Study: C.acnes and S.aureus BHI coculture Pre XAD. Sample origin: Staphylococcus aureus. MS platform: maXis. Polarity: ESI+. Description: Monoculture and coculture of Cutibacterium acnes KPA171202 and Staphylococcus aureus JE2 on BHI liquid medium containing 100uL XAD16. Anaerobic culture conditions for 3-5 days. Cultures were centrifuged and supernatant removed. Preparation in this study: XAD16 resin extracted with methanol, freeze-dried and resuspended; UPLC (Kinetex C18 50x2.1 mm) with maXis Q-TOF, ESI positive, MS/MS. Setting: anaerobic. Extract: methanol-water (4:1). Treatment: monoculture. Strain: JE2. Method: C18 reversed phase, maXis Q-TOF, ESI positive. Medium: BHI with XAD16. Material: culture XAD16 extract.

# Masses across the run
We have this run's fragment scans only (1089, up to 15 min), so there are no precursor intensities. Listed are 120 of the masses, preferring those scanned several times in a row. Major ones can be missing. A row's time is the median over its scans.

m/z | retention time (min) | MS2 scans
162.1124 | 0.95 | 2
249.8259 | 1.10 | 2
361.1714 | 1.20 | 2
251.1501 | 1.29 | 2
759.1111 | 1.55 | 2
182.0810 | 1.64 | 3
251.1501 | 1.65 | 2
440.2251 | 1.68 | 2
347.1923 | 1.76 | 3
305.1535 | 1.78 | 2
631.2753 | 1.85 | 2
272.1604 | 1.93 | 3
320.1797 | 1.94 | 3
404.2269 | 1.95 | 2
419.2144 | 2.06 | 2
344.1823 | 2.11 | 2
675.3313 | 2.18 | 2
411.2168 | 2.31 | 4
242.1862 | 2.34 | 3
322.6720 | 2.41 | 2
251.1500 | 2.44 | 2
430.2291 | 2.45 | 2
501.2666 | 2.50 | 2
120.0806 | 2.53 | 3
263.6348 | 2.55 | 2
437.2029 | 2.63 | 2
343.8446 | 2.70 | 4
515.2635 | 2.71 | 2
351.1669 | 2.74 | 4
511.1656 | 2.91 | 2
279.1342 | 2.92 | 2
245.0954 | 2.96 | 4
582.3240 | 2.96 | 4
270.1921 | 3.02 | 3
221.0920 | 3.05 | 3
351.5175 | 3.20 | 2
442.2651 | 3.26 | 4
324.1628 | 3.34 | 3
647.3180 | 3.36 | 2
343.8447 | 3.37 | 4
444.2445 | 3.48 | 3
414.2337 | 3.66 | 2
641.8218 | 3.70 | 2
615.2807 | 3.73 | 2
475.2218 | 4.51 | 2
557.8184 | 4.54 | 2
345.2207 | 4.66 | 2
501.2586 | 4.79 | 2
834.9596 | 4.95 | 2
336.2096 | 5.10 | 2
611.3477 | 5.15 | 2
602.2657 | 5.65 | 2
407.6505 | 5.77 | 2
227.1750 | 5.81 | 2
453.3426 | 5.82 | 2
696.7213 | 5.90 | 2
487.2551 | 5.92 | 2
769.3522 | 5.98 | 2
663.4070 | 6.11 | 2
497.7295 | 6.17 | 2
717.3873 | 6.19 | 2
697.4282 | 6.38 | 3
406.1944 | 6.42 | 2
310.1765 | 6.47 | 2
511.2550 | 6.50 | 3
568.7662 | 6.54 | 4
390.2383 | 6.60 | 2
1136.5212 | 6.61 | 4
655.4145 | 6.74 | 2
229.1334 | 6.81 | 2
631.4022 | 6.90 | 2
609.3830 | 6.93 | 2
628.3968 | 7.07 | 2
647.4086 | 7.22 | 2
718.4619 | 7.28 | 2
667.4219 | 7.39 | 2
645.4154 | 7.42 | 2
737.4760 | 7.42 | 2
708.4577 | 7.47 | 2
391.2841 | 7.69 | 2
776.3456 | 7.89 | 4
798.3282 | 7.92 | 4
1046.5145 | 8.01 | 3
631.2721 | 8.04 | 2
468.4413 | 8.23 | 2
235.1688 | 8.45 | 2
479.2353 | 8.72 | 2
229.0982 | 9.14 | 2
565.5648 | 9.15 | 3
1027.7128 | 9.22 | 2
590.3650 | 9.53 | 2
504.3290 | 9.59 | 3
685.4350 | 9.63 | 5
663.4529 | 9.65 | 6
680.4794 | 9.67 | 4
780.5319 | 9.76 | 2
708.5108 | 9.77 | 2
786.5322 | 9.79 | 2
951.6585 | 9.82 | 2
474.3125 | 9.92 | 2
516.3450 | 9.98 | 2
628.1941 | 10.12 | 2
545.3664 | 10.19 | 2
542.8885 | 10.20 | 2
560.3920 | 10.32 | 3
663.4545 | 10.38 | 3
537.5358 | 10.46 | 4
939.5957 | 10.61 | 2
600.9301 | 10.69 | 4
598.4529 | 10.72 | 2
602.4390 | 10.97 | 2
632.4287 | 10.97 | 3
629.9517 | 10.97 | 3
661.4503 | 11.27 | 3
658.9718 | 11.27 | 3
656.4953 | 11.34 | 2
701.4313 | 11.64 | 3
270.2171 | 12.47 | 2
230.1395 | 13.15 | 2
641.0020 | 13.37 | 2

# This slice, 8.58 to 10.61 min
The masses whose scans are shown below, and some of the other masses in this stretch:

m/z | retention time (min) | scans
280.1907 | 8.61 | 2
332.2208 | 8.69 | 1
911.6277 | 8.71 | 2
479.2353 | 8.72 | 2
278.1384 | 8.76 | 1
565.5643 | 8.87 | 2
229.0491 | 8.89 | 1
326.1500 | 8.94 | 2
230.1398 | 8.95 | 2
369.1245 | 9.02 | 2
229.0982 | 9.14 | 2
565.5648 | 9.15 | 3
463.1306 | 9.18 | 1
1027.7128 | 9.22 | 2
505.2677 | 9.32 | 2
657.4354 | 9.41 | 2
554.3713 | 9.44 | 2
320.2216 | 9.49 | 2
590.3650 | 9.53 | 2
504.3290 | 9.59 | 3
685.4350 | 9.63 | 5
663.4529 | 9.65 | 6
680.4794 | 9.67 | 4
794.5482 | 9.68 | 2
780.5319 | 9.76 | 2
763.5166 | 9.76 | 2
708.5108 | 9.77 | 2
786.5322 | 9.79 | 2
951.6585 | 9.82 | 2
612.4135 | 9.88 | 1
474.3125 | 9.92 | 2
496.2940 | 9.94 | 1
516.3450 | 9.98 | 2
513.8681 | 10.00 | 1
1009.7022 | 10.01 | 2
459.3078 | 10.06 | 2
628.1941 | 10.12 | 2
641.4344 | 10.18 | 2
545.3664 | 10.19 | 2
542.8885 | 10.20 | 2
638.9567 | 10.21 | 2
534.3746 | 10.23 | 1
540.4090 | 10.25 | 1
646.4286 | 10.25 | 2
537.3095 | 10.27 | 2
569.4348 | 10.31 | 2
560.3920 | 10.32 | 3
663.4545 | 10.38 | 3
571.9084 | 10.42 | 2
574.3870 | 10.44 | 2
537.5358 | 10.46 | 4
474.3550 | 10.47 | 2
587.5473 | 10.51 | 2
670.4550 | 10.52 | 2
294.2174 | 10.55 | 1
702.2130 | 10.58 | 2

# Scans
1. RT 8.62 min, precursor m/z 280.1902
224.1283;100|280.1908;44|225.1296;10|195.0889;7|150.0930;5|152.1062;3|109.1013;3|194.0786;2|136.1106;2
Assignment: C16H26NO3+; most likely C16H25NO3 as [M+H]+. No structure assigned.
Peak formulas, by exact mass:
- 280.1908 = precursor
- 224.1283 = C12H18NO3+ (C4H8 lost)

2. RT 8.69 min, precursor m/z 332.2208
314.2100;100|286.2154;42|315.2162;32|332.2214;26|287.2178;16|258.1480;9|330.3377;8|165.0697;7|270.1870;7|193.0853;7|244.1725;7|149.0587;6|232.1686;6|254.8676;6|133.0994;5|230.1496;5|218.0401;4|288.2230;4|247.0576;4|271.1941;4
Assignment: Ion formula C20H30NO3+; adduct and structure open.
Peak formulas, by exact mass:
- 332.2214 = precursor
- 314.2100 = C20H28NO2+ (H2O lost)
- 286.2154 = C19H28NO+ (CH2O2 lost)
- 258.1480 = C16H20NO2+ (C4H10O lost)
- 232.1686 = C15H22NO+
- 193.0853 = C11H13O3+
- 165.0697 = C13H9+
- 149.0587 = C9H9O2+

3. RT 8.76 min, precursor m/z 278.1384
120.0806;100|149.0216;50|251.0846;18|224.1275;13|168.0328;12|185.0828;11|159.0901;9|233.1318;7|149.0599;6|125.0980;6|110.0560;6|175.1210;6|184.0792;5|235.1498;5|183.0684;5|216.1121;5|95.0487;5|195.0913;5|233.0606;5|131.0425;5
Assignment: C15H20NO4+; most likely C15H19NO4 as [M+H]+. No structure assigned.
Peak formulas, by exact mass:
- 224.1275 = C12H18NO3+ (C3H2O lost)
- 185.0828 = C12H11NO+•
- 149.0599 = C9H9O2+
- 120.0806 = C8H10N+
- 95.0487 = C6H7O+

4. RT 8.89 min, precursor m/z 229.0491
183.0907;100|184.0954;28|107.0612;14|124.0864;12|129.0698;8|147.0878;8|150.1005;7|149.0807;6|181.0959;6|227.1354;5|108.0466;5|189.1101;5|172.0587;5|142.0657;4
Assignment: Fragments with one fitting formula: 149.0807 C6H13O4+, 124.0864 C6H10N3+.

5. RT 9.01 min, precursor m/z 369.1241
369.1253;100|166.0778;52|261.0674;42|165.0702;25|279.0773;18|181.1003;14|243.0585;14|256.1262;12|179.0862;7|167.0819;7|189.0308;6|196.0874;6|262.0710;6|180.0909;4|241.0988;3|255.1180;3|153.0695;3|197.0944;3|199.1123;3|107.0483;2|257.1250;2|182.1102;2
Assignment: Ion formula C21H22O4P+; adduct and structure open. Class: Organic phosphoric acids and derivatives.
Peak formulas, by exact mass:
- 369.1253 = precursor
- 279.0773 = C14H16O4P+ (C7H6 lost)
- 261.0674 = C14H14O3P+
- 199.1123 = C14H15O+
- 196.0874 = C14H12O+•
- 189.0308 = C7H10O4P+
- 181.1003 = C14H13+
- 179.0862 = C14H11+
- 166.0778 = C13H10+•
- 165.0702 = C13H9+
- 153.0695 = C12H9+
- 107.0483 = C7H7O+

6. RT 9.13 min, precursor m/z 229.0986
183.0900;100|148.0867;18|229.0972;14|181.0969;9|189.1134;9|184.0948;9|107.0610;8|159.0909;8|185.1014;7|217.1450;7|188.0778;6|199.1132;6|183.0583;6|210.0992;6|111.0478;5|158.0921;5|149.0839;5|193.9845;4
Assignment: Fragments with one fitting formula: 107.0610 C6H7N2+.

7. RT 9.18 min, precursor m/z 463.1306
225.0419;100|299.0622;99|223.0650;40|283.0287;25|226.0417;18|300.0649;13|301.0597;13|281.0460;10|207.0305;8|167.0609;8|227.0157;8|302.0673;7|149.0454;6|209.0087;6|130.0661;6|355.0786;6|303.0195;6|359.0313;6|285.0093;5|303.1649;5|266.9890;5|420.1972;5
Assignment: Reads as siloxane background ion.

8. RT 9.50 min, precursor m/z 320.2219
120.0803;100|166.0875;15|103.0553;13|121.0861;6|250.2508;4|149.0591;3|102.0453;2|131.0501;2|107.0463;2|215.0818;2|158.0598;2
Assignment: [M+H]+, C19H29NO3, CCCCCCCCCC(=O)NC(Cc1ccccc1)C(=O)O, Phe-C10:0 [level 2].
Peak formulas, by exact mass:
- 149.0591 = C9H9O2+ from *C(Cc1ccccc1)C(=O)O
- 120.0803 = C8H10N+ phenylalanine immonium

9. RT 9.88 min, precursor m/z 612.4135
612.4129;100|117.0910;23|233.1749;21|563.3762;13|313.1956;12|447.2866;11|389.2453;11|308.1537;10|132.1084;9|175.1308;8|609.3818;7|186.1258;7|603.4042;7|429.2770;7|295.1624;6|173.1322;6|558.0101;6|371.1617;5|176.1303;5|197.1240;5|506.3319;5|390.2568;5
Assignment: Fragments with one fitting formula: 173.1322 C13H17+, 117.0910 C6H13O2+.

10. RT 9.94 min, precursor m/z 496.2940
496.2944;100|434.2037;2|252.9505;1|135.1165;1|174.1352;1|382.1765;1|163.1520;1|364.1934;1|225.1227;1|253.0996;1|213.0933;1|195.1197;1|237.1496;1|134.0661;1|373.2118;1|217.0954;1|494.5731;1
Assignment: Best ion formula, uncertain: C28H44NNaO3P+. This ion alone may not settle the call.

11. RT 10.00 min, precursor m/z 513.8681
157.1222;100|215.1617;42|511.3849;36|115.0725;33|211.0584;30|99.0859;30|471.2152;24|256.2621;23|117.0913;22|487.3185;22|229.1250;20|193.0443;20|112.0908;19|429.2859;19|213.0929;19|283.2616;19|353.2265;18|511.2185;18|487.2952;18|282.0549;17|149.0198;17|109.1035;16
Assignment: Fragments with one fitting formula: 157.1222 C9H17O2+, 117.0913 C6H13O2+.

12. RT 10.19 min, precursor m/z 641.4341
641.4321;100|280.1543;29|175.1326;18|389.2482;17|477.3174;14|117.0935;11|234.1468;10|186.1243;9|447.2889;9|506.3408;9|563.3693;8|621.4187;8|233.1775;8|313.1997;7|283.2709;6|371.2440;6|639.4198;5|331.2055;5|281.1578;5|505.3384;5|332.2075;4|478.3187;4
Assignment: Unknown.

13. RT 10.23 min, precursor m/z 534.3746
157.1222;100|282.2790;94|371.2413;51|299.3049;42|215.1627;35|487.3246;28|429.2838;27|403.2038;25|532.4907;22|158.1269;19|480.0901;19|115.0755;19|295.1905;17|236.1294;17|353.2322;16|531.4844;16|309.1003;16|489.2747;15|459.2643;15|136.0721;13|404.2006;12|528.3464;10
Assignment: Fragments with one fitting formula: 157.1222 C9H17O2+, 115.0755 C6H11O2+.

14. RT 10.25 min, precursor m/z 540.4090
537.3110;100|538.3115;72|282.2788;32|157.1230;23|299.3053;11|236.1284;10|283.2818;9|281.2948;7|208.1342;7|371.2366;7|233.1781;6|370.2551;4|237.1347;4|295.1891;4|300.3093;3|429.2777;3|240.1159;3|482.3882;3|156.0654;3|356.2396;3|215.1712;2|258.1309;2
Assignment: Best ion formula, uncertain: C27H58NO9+. Much of the strong signal is not assigned to this ion.

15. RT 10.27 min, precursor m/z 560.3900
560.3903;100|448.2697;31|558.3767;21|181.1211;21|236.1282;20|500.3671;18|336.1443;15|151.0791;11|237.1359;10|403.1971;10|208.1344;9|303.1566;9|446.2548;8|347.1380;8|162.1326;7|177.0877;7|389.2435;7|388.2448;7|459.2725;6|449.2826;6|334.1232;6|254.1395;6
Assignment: Best ion formula, uncertain: C31H55NNaO6+. A better scan would help confirm this.

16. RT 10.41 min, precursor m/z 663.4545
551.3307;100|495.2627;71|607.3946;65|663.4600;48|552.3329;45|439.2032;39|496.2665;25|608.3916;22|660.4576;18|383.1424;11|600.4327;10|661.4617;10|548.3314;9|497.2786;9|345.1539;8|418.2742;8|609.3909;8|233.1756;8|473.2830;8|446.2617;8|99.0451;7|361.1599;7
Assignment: Ion formula C42H64O4P+; adduct and structure open. A better scan would help confirm this.

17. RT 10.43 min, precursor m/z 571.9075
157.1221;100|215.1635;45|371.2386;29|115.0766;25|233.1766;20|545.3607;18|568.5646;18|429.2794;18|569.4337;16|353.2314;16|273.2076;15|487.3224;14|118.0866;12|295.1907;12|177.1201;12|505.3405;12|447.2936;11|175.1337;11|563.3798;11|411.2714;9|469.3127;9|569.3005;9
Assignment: Fragments with one fitting formula: 157.1221 C9H17O2+, 118.0866 C5H12NO2+.

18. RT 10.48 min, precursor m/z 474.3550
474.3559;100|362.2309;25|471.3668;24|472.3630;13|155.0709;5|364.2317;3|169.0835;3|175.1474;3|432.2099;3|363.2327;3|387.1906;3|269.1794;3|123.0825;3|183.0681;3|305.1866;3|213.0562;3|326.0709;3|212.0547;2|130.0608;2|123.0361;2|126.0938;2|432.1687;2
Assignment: Best ion formula, uncertain: C29H48NO4+. A better scan would help confirm this.

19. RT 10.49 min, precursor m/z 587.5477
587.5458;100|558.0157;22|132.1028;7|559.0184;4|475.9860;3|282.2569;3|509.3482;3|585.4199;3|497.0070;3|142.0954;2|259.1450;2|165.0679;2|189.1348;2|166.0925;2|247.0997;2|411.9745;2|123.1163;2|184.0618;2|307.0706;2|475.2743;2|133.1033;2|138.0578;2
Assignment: Ion formula C36H72N2NaO2+; adduct and structure open. This ion alone may not settle the call.

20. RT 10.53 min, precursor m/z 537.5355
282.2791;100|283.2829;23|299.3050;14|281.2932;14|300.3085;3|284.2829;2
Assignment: Tentatively N-[2-(hexadecanoylamino)ethyl]hexadecanamide, CCCCCCCCCCCCCCCC(=O)NCCNC(=O)CCCCCCCCCCCCCCC or a related isomer (C34H68N2O2, [M+H]+). Class: Fatty Acyls.
Peak formulas, by exact mass:
- 299.3050 = C18H39N2O+
- 282.2791 = C18H36NO+

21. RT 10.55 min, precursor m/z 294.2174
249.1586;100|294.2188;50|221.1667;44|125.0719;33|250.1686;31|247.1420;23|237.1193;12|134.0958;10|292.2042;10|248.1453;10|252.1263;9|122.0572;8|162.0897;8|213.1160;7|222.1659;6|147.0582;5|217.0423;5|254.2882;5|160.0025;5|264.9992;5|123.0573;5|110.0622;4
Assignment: Best ion formula, uncertain: C16H28N3O2+. A better scan would help confirm this.

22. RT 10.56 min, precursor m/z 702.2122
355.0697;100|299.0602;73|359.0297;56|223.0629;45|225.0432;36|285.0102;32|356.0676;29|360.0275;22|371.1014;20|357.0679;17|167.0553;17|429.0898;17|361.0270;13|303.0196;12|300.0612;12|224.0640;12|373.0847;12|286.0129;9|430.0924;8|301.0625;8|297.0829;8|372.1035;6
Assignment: Reads as siloxane background ion.

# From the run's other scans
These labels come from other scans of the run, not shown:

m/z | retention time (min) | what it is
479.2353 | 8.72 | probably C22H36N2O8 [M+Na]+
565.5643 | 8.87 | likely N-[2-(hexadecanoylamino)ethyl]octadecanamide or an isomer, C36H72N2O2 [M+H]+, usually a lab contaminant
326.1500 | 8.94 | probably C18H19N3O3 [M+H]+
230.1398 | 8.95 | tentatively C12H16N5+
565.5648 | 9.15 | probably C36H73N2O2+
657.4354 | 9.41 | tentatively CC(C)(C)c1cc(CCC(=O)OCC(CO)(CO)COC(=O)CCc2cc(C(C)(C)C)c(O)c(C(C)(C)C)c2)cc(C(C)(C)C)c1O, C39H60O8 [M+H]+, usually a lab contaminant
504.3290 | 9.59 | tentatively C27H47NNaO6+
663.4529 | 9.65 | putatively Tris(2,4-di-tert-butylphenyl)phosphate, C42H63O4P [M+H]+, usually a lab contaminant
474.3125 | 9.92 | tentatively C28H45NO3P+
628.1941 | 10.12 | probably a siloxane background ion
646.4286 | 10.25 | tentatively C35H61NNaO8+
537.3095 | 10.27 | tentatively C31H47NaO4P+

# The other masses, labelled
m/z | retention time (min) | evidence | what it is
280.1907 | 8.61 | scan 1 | probably C16H25NO3 [M+H]+
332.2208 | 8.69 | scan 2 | C20H30NO3+
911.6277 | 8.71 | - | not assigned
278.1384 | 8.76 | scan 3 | probably C15H19NO4 [M+H]+
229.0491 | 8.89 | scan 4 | not assigned
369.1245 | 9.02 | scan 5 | C21H22O4P+
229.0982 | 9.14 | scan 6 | not assigned
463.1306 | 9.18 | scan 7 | probably a siloxane background ion
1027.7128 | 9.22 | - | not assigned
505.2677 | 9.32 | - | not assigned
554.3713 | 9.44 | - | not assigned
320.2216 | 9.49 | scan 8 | putatively Phe-C10:0, C19H29NO3 [M+H]+
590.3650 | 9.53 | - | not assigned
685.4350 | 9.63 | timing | probably [M+Na]+ of the molecule that gives 663.4529 (putatively Tris(2,4-di-tert-butylphenyl)phosphate), usually a lab contaminant
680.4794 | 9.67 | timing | probably [M+NH4]+ of the molecule that gives 663.4529 (putatively Tris(2,4-di-tert-butylphenyl)phosphate), usually a lab contaminant
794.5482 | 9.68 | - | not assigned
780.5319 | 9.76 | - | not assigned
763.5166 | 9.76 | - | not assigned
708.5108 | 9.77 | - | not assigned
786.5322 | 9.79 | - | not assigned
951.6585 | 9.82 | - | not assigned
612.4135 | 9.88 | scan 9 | not assigned
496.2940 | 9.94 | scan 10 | tentatively C28H44NNaO3P+
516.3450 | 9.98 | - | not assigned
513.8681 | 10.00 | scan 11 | not assigned
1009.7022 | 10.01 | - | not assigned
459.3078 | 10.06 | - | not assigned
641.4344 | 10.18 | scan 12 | not assigned
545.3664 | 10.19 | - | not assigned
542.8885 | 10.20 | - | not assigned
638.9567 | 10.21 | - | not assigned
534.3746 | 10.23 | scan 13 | not assigned
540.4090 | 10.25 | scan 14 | tentatively C27H58NO9+ (the spectrum may be mixed)
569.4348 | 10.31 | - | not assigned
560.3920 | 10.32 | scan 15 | tentatively C31H55NNaO6+
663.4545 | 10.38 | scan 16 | probably C42H64O4P+
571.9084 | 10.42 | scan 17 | not assigned
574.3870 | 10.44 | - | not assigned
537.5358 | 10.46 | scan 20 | tentatively N-[2-(hexadecanoylamino)ethyl]hexadecanamide or an isomer, C34H68N2O2 [M+H]+, usually a lab contaminant
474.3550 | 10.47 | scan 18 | tentatively C29H48NO4+
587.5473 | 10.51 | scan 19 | probably C36H72N2NaO2+
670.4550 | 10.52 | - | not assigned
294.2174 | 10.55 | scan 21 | tentatively C16H28N3O2+
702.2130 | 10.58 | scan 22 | probably a siloxane background ion

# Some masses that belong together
- At 9.65 min, 3 masses probably come from one molecule, putatively Tris(2,4-di-tert-butylphenyl)phosphate (C42H63O4P), usually a lab contaminant: 663.4529 [M+H]+, 685.4350 [M+Na]+ and 680.4794 [M+NH4]+.